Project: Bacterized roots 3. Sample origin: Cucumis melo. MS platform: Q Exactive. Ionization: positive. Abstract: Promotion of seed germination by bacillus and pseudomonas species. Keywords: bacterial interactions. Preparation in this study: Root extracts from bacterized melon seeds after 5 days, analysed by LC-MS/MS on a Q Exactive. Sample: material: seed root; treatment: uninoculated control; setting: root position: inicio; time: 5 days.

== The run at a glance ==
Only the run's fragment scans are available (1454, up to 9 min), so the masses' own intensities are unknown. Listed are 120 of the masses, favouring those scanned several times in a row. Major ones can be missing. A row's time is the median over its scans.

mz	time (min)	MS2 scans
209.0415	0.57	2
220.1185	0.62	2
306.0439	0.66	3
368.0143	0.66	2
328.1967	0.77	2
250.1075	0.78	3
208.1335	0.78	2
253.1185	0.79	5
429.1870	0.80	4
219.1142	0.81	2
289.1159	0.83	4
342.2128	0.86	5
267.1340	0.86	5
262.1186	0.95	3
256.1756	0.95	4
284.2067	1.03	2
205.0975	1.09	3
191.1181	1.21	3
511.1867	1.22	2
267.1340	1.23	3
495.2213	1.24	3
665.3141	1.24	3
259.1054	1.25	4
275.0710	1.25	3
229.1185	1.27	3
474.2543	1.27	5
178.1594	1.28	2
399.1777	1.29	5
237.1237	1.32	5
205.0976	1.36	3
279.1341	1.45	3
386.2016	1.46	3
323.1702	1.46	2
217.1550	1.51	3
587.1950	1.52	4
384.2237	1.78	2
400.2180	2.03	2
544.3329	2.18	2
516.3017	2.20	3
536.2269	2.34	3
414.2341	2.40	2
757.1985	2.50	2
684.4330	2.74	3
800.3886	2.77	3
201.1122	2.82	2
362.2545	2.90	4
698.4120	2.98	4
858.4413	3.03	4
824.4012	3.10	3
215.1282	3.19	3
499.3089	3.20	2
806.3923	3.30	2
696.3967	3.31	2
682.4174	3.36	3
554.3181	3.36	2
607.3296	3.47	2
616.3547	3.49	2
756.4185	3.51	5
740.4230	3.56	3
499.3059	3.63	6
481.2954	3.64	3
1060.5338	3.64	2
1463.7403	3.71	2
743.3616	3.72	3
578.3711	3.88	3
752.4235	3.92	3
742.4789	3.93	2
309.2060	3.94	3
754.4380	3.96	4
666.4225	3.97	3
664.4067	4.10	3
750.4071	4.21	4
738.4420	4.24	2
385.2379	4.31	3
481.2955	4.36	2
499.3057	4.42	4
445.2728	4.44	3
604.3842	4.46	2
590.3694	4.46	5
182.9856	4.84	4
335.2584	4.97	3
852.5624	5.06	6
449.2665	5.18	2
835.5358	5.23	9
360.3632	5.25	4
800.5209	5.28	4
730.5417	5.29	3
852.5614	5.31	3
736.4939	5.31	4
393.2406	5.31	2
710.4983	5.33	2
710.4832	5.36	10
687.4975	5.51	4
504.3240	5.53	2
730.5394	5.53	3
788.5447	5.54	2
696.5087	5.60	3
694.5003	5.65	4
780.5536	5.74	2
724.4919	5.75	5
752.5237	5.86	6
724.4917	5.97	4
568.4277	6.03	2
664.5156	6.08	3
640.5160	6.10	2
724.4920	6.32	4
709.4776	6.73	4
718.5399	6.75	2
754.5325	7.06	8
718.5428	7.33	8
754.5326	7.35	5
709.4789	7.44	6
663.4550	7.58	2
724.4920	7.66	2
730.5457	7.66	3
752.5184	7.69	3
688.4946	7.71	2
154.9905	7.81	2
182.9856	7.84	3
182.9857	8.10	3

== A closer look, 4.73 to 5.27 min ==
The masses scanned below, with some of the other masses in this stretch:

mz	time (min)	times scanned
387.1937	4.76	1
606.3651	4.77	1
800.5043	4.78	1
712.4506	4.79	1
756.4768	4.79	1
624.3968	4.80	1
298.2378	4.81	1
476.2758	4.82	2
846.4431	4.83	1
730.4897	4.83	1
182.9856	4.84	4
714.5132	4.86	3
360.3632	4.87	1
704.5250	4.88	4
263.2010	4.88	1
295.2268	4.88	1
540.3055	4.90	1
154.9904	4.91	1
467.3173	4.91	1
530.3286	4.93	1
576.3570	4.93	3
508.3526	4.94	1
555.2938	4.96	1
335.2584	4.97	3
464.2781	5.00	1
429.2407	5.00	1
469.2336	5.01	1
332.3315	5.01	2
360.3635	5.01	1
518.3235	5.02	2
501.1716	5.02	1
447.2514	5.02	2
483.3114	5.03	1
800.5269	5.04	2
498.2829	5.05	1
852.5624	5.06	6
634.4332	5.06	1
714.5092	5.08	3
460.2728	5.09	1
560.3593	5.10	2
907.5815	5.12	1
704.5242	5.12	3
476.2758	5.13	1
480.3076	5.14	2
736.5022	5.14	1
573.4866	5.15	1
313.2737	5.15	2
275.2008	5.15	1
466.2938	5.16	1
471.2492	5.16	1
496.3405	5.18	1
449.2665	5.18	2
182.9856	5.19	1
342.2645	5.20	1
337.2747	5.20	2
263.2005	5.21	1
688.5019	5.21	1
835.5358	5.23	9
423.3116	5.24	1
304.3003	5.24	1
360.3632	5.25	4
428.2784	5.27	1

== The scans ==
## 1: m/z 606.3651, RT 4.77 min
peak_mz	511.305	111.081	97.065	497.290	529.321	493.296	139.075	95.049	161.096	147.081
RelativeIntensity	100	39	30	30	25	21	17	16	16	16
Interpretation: Likely formula C33H48O9 ([M+NH4]+, ion C33H52NO9+). Estimated probability 0.96.
Assigned peaks: 511.305 C31H43O6+; 497.290 C30H41O6+; 493.296 C31H41O5+; 161.096 C11H13O+; 147.081 C10H11O+; 139.075 C8H11O2+; 111.081 C7H11O+; 97.065 C6H9O+; 95.049 C6H7O+

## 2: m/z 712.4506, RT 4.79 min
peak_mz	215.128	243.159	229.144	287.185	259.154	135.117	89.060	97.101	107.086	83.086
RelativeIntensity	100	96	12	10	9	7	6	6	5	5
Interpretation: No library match. Formula candidates: C34H66NO14+ 0.22. By mass alone: 135.117 C10H15+, 107.086 C8H11+, 97.101 C7H13+, 89.060 C4H9O2+, 83.086 C6H11+.

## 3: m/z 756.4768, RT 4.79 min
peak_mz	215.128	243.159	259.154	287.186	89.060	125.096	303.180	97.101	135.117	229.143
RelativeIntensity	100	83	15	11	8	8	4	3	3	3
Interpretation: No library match. Formula candidates: C36H70NO15+ 0.19. By mass alone: 125.096 C8H13O+, 89.060 C4H9O2+.

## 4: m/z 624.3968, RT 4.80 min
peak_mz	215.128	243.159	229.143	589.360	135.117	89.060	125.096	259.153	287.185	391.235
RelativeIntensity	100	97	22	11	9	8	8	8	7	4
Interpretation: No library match. No formula scored well. Losses from the precursor: H2O + NH3 to 589.360. By mass alone: 135.117 C10H15+, 125.096 C8H13O+, 89.060 C4H9O2+.

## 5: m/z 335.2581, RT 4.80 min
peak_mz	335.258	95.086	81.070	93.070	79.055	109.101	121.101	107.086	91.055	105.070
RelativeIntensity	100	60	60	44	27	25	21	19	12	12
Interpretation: Ion formula C21H35O3+; adduct and structure open. May be an in-source fragment. Estimated probability 1.00.
Assigned peaks: 335.258 precursor; 121.101 C9H13+; 109.101 C8H13+; 107.086 C8H11+; 105.070 C8H9+; 95.086 C7H11+; 93.070 C7H9+; 91.055 C7H7+; 81.070 C6H9+; 79.055 C6H7+

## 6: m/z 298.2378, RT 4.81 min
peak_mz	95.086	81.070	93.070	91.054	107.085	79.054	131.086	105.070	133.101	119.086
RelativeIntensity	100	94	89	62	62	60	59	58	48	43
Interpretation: Ion formula C17H32NO3+; adduct and structure open. Estimated probability 1.00.
Assigned peaks: 133.101 C10H13+; 131.086 C10H11+; 119.086 C9H11+; 107.085 C8H11+; 105.070 C8H9+; 95.086 C7H11+; 93.070 C7H9+; 91.054 C7H7+; 81.070 C6H9+; 79.054 C6H7+

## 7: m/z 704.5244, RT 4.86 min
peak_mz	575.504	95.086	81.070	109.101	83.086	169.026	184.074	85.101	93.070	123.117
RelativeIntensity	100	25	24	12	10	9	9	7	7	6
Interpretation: Ion formula C38H75NO8P+; adduct and structure open. Estimated probability 1.00. Likely class: Glycerophospholipids.
Assigned peaks: 575.504 C37H67O4+; 184.074 C5H15NO4P+; 169.026 C4H10O5P+; 123.117 C9H15+; 109.101 C8H13+; 95.086 C7H11+; 93.070 C7H9+; 85.101 C6H13+; 83.086 C6H11+; 81.070 C6H9+

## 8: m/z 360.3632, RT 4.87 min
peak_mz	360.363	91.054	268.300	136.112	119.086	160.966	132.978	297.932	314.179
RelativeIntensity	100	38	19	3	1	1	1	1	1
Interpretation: [M]+ of C25H46N: Cetalkonium, CCCCCCCCCCCCCCCC[N+](C)(C)Cc1ccccc1, or an isomer much like it. Estimated probability 0.92. Likely class: Benzene and substituted derivatives.
Assigned peaks: 360.363 precursor; 268.300 C18H38N+; 136.112 C9H14N+; 91.054 C7H7+
Structure candidates for C25H46N [M]+, most likely first: Cetalkonium, CCCCCCCCCCCCCCCC[N+](C)(C)Cc1ccccc1 (0.46); not listed (0.54)

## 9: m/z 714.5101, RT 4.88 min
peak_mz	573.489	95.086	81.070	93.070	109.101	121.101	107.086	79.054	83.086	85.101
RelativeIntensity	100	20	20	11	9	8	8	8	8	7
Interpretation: phosphatidylethanolamine; PE 34:3; C39H72NO8P; [M+H]+.
Assigned peaks: 573.489 C37H65O4+; 121.101 C9H13+; 109.101 C8H13+; 107.086 C8H11+; 95.086 C7H11+; 93.070 C7H9+; 85.101 C6H13+; 83.086 C6H11+; 81.070 C6H9+; 79.054 C6H7+

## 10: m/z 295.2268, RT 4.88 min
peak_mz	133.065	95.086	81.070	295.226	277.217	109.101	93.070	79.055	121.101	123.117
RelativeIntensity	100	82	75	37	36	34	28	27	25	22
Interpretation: Ion formula C18H31O3+; adduct and structure open. Estimated probability 1.00.
Assigned peaks: 295.226 precursor; 277.217 C18H29O2+; 133.065 C9H9O+; 123.117 C9H15+; 121.101 C9H13+; 109.101 C8H13+; 95.086 C7H11+; 93.070 C7H9+; 81.070 C6H9+; 79.055 C6H7+

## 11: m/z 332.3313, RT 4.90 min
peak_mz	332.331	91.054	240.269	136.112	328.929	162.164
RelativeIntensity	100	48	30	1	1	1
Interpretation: [M]+ of C23H42N: Benzyl-dimethyl-tetradecylammonium, CCCCCCCCCCCCCC[N+](C)(C)Cc1ccccc1, or an isomer much like it. Estimated probability 0.97. Likely class: Benzene and substituted derivatives.
Assigned peaks: 332.331 precursor; 240.269 C16H34N+; 91.054 C7H7+

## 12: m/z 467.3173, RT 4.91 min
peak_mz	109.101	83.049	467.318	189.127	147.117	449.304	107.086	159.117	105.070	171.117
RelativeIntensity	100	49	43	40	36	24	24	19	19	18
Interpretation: Ion formula C30H43O4+; adduct and structure open. Estimated probability 1.00. Likely class: Steroids and steroid derivatives.
Assigned peaks: 467.318 precursor; 449.304 C30H41O3+; 189.127 C13H17O+; 171.117 C13H15+; 159.117 C12H15+; 147.117 C11H15+; 109.101 C8H13+; 107.086 C8H11+; 105.070 C8H9+; 83.049 C5H7O+

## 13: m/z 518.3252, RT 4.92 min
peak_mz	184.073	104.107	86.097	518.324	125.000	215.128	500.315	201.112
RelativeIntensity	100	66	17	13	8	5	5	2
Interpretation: [M+H]+ of LPC 18:3, C26H48NO7P (rule-based lipid annotation). The chain is known only by its carbons and double bonds.
Assigned peaks: 518.324 precursor; 500.315 C26H47NO6P+; 215.128 C11H19O4+; 184.073 C5H15NO4P+; 125.000 C2H6O4P+; 104.107 C5H14NO+; 86.097 C5H12N+

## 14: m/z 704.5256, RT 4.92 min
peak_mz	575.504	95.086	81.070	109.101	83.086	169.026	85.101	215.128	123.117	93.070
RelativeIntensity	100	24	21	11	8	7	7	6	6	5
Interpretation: Ion formula C38H75NO8P+; adduct and structure open. Estimated probability 1.00. Likely class: Glycerophospholipids.
Assigned peaks: 575.504 C37H67O4+; 215.128 C11H19O4+; 169.026 C4H10O5P+; 123.117 C9H15+; 109.101 C8H13+; 95.086 C7H11+; 93.070 C7H9+; 85.101 C6H13+; 83.086 C6H11+; 81.070 C6H9+

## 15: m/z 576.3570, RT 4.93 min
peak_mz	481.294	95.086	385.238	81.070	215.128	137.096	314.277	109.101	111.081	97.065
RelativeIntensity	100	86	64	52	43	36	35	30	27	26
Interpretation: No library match. No formula scored well. By mass alone: 137.096 C9H13O+, 111.081 C7H11O+, 109.101 C8H13+, 97.065 C6H9O+, 95.086 C7H11+, 81.070 C6H9+.

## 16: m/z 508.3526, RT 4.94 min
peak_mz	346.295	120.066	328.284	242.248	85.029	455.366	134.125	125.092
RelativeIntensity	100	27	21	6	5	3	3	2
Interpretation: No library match. No formula scored well. By mass alone: 120.066 C4H10NO3+, 85.029 C4H5O2+.

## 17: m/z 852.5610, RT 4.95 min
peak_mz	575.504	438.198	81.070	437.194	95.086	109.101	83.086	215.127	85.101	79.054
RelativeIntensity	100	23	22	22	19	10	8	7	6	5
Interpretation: Ion formula C43H83NO13P+; adduct and structure open. Estimated probability 0.99. Likely class: Glycerophospholipids.
Assigned peaks: 575.504 C37H67O4+; 437.194 C19H34O9P+; 215.127 C11H19O4+; 109.101 C8H13+; 95.086 C7H11+; 85.101 C6H13+; 83.086 C6H11+; 81.070 C6H9+; 79.054 C6H7+

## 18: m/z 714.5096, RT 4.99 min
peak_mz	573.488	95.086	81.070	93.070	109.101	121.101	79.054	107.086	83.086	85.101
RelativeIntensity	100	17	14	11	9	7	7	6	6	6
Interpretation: Fragments are those of a phosphatidylethanolamine. Mass fits PE 34:3, C39H72NO8P, as [M+H]+.
Assigned peaks: 573.488 C37H65O4+; 121.101 C9H13+; 109.101 C8H13+; 107.086 C8H11+; 95.086 C7H11+; 93.070 C7H9+; 85.101 C6H13+; 83.086 C6H11+; 81.070 C6H9+; 79.054 C6H7+

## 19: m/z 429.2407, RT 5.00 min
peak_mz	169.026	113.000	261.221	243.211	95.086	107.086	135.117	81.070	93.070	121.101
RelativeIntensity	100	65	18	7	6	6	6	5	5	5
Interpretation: Ion formula C22H38O6P+; adduct and structure open. Another ion of the same compound would help confirm this. Estimated probability 0.96.
Assigned peaks: 261.221 C18H29O+; 243.211 C18H27+; 169.026 C4H10O5P+; 135.117 C10H15+; 121.101 C9H13+; 113.000 CH6O4P+; 107.086 C8H11+; 95.086 C7H11+; 93.070 C7H9+; 81.070 C6H9+

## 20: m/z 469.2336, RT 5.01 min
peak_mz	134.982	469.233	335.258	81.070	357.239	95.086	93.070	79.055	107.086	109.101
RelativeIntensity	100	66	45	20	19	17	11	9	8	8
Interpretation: Likely formula C22H39O7P ([M+Na]+, ion C22H39NaO7P+). Estimated probability 0.98.
Assigned peaks: 469.233 precursor; 335.258 C21H35O3+; 134.982 CH5NaO4P+; 109.101 C8H13+; 107.086 C8H11+; 95.086 C7H11+; 93.070 C7H9+; 81.070 C6H9+; 79.055 C6H7+

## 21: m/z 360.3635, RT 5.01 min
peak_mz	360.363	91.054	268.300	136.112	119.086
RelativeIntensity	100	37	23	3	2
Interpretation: [M]+ of C25H46N: Cetalkonium, CCCCCCCCCCCCCCCC[N+](C)(C)Cc1ccccc1, or an isomer much like it. Estimated probability 0.94.
Assigned peaks: 360.363 precursor; 268.300 C18H38N+; 136.112 C9H14N+; 119.086 C9H11+; 91.054 C7H7+
Structure candidates for C25H46N [M]+, most likely first: Cetalkonium, CCCCCCCCCCCCCCCC[N+](C)(C)Cc1ccccc1 (0.47); not listed (0.53)

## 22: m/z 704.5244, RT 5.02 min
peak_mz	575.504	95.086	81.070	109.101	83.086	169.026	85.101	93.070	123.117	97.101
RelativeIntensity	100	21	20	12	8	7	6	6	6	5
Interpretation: Ion formula C38H75NO8P+; adduct and structure open. Estimated probability 1.00. Likely class: Glycerophospholipids.
Assigned peaks: 575.504 C37H67O4+; 169.026 C4H10O5P+; 123.117 C9H15+; 109.101 C8H13+; 97.101 C7H13+; 95.086 C7H11+; 93.070 C7H9+; 85.101 C6H13+; 83.086 C6H11+; 81.070 C6H9+

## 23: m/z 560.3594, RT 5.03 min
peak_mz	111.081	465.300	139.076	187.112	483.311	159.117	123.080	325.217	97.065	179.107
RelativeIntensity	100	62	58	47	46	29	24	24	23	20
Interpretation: Likely formula C32H46O7 ([M+NH4]+, ion C32H50NO7+). Estimated probability 0.99. Likely class: Steroids and steroid derivatives.
Assigned peaks: 483.311 C30H43O5+; 465.300 C30H41O4+; 325.217 C22H29O2+; 187.112 C13H15O+; 179.107 C11H15O2+; 159.117 C12H15+; 139.076 C8H11O2+; 123.080 C8H11O+; 111.081 C7H11O+; 97.065 C6H9O+
Structure candidates for C32H46O7 [M+NH4]+, most likely first: CC(=O)OC(C)(C)C=CC(=O)C(C)(O)C1C(O)CC2(C)C3CC=C4C(C=C(O)CC4(C)C)C3(C)C(=O)CC12C (0.21); CC(=O)OC(C)(C)C=CC(=O)C(C)(O)C1C(O)CC2(C)C3CC=C4C(C=C(O)C(=O)C4(C)C)C3(C)CCC12C (0.15); 16-deoxycucurbitacin B, CC(=O)OC(C)(C)C=CC(=O)C(C)(O)C1CCC2(C)C3CC=C4C(CC(O)C(=O)C4(C)C)C3(C)C(=O)CC12C (0.10); not listed (0.54)

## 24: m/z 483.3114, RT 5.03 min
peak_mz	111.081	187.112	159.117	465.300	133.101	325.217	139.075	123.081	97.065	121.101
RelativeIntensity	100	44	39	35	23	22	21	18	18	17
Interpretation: Ion formula C30H43O5+; adduct and structure open. Estimated probability 1.00. Likely class: Steroids and steroid derivatives.
Assigned peaks: 465.300 C30H41O4+; 325.217 C22H29O2+; 187.112 C13H15O+; 159.117 C12H15+; 139.075 C8H11O2+; 133.101 C10H13+; 123.081 C8H11O+; 121.101 C9H13+; 111.081 C7H11O+; 97.065 C6H9O+

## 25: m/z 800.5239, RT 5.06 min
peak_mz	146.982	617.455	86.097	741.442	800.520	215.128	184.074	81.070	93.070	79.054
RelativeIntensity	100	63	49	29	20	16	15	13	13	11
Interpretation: Likely formula C44H76NO8P ([M+Na]+, ion C44H76NNaO8P+). Estimated probability 0.94. Likely class: Glycerophospholipids.
Assigned peaks: 800.520 precursor; 215.128 C11H19O4+; 146.982 C2H5NaO4P+; 93.070 C7H9+; 86.097 C5H12N+; 81.070 C6H9+; 79.054 C6H7+

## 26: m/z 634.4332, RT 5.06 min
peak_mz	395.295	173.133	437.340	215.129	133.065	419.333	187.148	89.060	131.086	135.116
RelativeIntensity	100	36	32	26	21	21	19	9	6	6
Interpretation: Likely formula C36H56O8 ([M+NH4]+, ion C36H60NO8+). Estimated probability 0.70.
Assigned peaks: 395.295 C27H39O2+; 215.129 C11H19O4+; 187.148 C14H19+; 173.133 C13H17+; 135.116 C10H15+; 133.065 C9H9O+; 131.086 C10H11+

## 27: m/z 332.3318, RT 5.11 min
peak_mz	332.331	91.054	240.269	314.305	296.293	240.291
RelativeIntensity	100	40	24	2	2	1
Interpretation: Likely Benzyl-dimethyl-tetradecylammonium, CCCCCCCCCCCCCC[N+](C)(C)Cc1ccccc1 or a close isomer (C23H42N, [M]+). Estimated probability 0.86. Likely class: Benzene and substituted derivatives.
Assigned peaks: 332.331 precursor; 240.269 C16H34N+; 91.054 C7H7+

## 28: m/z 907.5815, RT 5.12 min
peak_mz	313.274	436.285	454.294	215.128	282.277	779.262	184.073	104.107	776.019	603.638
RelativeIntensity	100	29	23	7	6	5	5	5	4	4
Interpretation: Ion formula C42H89N2O14P2+; adduct and structure open. Estimated probability 0.99. Likely class: Glycerophospholipids.
Assigned peaks: 454.294 C21H45NO7P+; 436.285 C28H38NO3+; 313.274 C19H37O3+; 215.128 C11H19O4+; 184.073 C5H15NO4P+; 104.107 C5H14NO+

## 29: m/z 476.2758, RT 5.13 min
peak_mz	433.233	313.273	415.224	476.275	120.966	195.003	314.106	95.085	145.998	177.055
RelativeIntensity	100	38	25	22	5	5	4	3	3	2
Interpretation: [M+Na]+ of LPE 16:0, C21H44NO7P; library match, given at the level the spectrum supports.
Assigned peaks: 476.275 precursor; 433.233 C19H39NaO7P+; 415.224 C19H37NaO6P+; 313.273 C19H37O3+; 195.003 C3H9NaO6P+; 145.998 C2H6NNaO3P+; 95.085 C7H11+

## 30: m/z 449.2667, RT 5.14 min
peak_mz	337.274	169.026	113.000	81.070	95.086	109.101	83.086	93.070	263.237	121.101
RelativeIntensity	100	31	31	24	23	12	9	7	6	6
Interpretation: Likely formula C22H41O7P ([M+H]+, ion C22H42O7P+). Estimated probability 0.97. Likely class: Glycerophospholipids.
Assigned peaks: 337.274 C21H37O3+; 263.237 C18H31O+; 169.026 C4H10O5P+; 121.101 C9H13+; 113.000 CH6O4P+; 109.101 C8H13+; 95.086 C7H11+; 93.070 C7H9+; 83.086 C6H11+; 81.070 C6H9+
Structure candidates for C22H41O7P [M+H]+, most likely first: CCCCCC=CCC=CCCCCCCCC(=O)OCC(O)COP(=O)(O)OC (0.44); CCCCCC=CCC=CCCCCCCCC(=O)OC(CO)COP(=O)(O)OC (in silico) (0.05); not listed (0.51)

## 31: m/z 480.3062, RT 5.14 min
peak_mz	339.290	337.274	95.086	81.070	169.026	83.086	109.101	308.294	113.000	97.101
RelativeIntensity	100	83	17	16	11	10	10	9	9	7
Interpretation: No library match. No formula scored well. By mass alone: 109.101 C8H13+, 97.101 C7H13+, 95.086 C7H11+, 83.086 C6H11+, 81.070 C6H9+.

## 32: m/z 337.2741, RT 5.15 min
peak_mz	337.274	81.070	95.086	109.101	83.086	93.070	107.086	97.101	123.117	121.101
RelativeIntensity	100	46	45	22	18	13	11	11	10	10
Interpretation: Ion formula C21H37O3+; adduct and structure open. Estimated probability 1.00.
Assigned peaks: 337.274 precursor; 123.117 C9H15+; 121.101 C9H13+; 109.101 C8H13+; 107.086 C8H11+; 97.101 C7H13+; 95.086 C7H11+; 93.070 C7H9+; 83.086 C6H11+; 81.070 C6H9+

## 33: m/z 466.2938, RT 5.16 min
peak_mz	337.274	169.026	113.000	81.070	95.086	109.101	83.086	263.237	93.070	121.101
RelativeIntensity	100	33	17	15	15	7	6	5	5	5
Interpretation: Comes out with scan 30, and together they fit one molecule, C22H41O7P, as [M+H]+ there and [M+NH4]+ here. Tentatively CCCCCC=CCC=CCCCCCCCC(=O)OCC(O)COP(=O)(O)OC or a related isomer (C22H41O7P, [M+NH4]+). Estimated probability 0.52.
Assigned peaks: 337.274 C21H37O3+; 263.237 C18H31O+; 169.026 C4H10O5P+; 121.101 C9H13+; 113.000 CH6O4P+; 109.101 C8H13+; 95.086 C7H11+; 93.070 C7H9+; 83.086 C6H11+; 81.070 C6H9+

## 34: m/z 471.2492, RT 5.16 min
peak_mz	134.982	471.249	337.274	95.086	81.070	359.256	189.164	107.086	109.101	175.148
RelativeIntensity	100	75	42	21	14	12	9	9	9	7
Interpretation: Appears at about the same time as scan 33, and together they fit one molecule, C22H41O7P, as [M+NH4]+ there and [M+Na]+ here. That would make the ion C22H41NaO7P+.
Assigned peaks: 471.249 precursor; 359.256 C21H36NaO3+; 337.274 C21H37O3+; 189.164 C14H21+; 175.148 C13H19+; 134.982 CH5NaO4P+; 109.101 C8H13+; 107.086 C8H11+; 95.086 C7H11+; 81.070 C6H9+
Structure candidates for C22H41O7P [M+Na]+, most likely first: CCCCCC=CCC=CCCCCCCCC(=O)OCC(O)COP(=O)(O)OC (0.43); CCCCCC=CCC=CCCCCCCCC(=O)OC(CO)COP(=O)(O)OC (in silico) (0.06); not listed (0.51)

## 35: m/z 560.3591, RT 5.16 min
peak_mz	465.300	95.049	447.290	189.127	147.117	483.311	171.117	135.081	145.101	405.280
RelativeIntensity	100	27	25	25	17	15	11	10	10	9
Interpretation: Likely formula C32H46O7 ([M+NH4]+, ion C32H50NO7+). Estimated probability 0.99. Likely class: Steroids and steroid derivatives.
Assigned peaks: 483.311 C30H43O5+; 465.300 C30H41O4+; 447.290 C30H39O3+; 189.127 C13H17O+; 171.117 C13H15+; 147.117 C11H15+; 145.101 C11H13+; 135.081 C9H11O+; 95.049 C6H7O+
Structure candidates for C32H46O7 [M+NH4]+, most likely first: CC(=O)OC(C)(C)C=CC(=O)C(C)(O)C1C(O)CC2(C)C3CC=C4C(C=C(O)CC4(C)C)C3(C)C(=O)CC12C (0.09); 16-deoxycucurbitacin B, CC(=O)OC(C)(C)C=CC(=O)C(C)(O)C1CCC2(C)C3CC=C4C(CC(O)C(=O)C4(C)C)C3(C)C(=O)CC12C (0.04); CC(=O)OC(C)(C)C=CC(=O)C(C)C1C(O)CC2(C)C3CC=C4C(CC(O)C(=O)C4(C)C)C3(C)C(=O)CC12C (in silico) (0.03); not listed (0.84)

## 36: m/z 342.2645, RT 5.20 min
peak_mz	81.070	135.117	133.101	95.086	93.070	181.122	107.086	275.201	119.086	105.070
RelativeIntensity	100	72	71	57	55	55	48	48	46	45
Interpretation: Likely formula C19H32O4 ([M+NH4]+, ion C19H36NO4+). Estimated probability 0.97.
Assigned peaks: 275.201 C18H27O2+; 181.122 C11H17O2+; 135.117 C10H15+; 133.101 C10H13+; 119.086 C9H11+; 107.086 C8H11+; 105.070 C8H9+; 95.086 C7H11+; 93.070 C7H9+; 81.070 C6H9+

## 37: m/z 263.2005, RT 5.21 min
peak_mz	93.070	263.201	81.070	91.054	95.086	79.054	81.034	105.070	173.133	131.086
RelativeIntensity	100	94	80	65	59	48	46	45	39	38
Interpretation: Ion formula C17H27O2+; adduct and structure open. Estimated probability 1.00.
Assigned peaks: 263.201 precursor; 173.133 C13H17+; 131.086 C10H11+; 105.070 C8H9+; 95.086 C7H11+; 93.070 C7H9+; 91.054 C7H7+; 81.070 C6H9+; 81.034 C5H5O+; 79.054 C6H7+

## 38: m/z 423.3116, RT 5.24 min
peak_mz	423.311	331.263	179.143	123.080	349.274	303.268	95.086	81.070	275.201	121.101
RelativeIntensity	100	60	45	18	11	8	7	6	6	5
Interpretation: Ion formula C25H43O5+; adduct and structure open. Estimated probability 0.97.
Assigned peaks: 423.311 precursor; 349.274 C22H37O3+; 331.263 C22H35O2+; 303.268 C21H35O+; 275.201 C18H27O2+; 179.143 C12H19O+; 123.080 C8H11O+; 121.101 C9H13+; 95.086 C7H11+; 81.070 C6H9+

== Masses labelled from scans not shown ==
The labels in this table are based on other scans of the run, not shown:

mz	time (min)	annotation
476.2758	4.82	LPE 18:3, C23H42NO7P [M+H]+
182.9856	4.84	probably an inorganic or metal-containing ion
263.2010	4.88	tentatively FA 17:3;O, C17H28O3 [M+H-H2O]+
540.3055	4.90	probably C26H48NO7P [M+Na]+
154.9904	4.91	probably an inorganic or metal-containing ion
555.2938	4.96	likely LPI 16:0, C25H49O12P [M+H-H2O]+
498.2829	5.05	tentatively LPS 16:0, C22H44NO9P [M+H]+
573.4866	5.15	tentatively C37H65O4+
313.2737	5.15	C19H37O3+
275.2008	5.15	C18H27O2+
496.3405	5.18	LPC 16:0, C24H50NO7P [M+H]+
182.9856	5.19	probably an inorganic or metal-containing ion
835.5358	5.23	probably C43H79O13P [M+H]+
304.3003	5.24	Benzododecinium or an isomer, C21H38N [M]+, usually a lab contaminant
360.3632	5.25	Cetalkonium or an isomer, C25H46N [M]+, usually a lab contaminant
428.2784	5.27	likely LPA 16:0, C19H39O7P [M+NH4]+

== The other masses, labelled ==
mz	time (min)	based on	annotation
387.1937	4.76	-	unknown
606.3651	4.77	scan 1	probably C33H48O9 [M+NH4]+
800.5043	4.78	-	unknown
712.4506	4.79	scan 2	unknown
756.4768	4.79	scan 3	unknown
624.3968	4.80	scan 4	unknown
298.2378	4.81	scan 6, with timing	probably [M+NH4]+ of the molecule that gives 263.2010 (tentatively FA 17:3;O)
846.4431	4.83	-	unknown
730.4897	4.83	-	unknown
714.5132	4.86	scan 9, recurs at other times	PE 34:3, C39H72NO8P [M+H]+ (perhaps background, or a peak's tail)
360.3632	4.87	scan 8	Cetalkonium or an isomer, C25H46N [M]+, usually a lab contaminant
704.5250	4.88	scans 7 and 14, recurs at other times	C38H75NO8P+ (perhaps background, or a peak's tail)
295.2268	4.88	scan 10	C18H31O3+
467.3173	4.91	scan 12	C30H43O4+
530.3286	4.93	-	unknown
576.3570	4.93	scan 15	unknown
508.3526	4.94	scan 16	unknown
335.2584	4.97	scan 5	C21H35O3+
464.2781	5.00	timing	probably [M+NH4]+ of the molecule that gives 469.2336 (C22H39O7P)
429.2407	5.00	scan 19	probably C22H38O6P+
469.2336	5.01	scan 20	probably C22H39O7P [M+Na]+
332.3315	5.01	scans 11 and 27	Benzyl-dimethyl-tetradecylammonium or an isomer, C23H42N [M]+, usually a lab contaminant
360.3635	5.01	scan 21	Cetalkonium or an isomer, C25H46N [M]+, usually a lab contaminant
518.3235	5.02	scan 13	LPC 18:3, C26H48NO7P [M+H]+
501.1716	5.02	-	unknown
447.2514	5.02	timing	probably [M+H]+ of the molecule that gives 469.2336 (C22H39O7P)
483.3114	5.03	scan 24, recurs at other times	C30H43O5+ (perhaps background, or a peak's tail)
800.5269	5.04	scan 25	probably C44H76NO8P [M+Na]+
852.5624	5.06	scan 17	C43H83NO13P+
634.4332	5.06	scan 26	probably C36H56O8 [M+NH4]+
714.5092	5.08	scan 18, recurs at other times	PE 34:3, C39H72NO8P [M+H]+ (perhaps background, or a peak's tail)
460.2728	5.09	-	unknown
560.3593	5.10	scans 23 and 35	probably C32H46O7 [M+NH4]+
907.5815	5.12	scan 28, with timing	probably [2M+H]+ of the molecule that gives 476.2758 (putatively LPE 16:0)
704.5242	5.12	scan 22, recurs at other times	C38H75NO8P+ (perhaps background, or a peak's tail)
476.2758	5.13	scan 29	putatively LPE 16:0, C21H44NO7P [M+Na]+
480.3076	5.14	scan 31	unknown
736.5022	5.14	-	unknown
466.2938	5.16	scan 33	tentatively CCCCCC=CCC=CCCCCCCCC(=O)OCC(O)COP(=O)(O)OC or an isomer, C22H41O7P [M+NH4]+
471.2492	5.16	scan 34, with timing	probably [M+Na]+ of the molecule that gives 466.2938 (tentatively CCCCCC=CCC=CCCCCCCCC(=O)OCC(O)COP(=O)(O)OC or an isomer)
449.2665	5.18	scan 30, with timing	probably [M+H]+ of the molecule that gives 466.2938 (tentatively CCCCCC=CCC=CCCCCCCCC(=O)OCC(O)COP(=O)(O)OC or an isomer)
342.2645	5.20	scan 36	probably C19H32O4 [M+NH4]+
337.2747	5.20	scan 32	C21H37O3+
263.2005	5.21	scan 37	C17H27O2+
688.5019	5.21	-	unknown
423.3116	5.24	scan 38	C25H43O5+

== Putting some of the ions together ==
- At 4.88 min, 2 masses probably come from one molecule, tentatively FA 17:3;O (C17H28O3): 263.2010 [M+H-H2O]+ and 298.2378 [M+NH4]+.
- At 5.01 min, 3 masses probably come from one molecule, C22H39O7P: 469.2336 [M+Na]+, 447.2514 [M+H]+ and 464.2781 [M+NH4]+.
- At 5.13 min, 2 masses probably come from one molecule, putatively LPE 16:0 (C21H44NO7P): 476.2758 [M+Na]+ and 907.5815 [2M+H]+.
- At 5.16 min, 3 masses probably come from one molecule, tentatively CCCCCC=CCC=CCCCCCCCC(=O)OCC(O)COP(=O)(O)OC or an isomer (C22H41O7P): 466.2938 [M+NH4]+, 449.2665 [M+H]+ and 471.2492 [M+Na]+.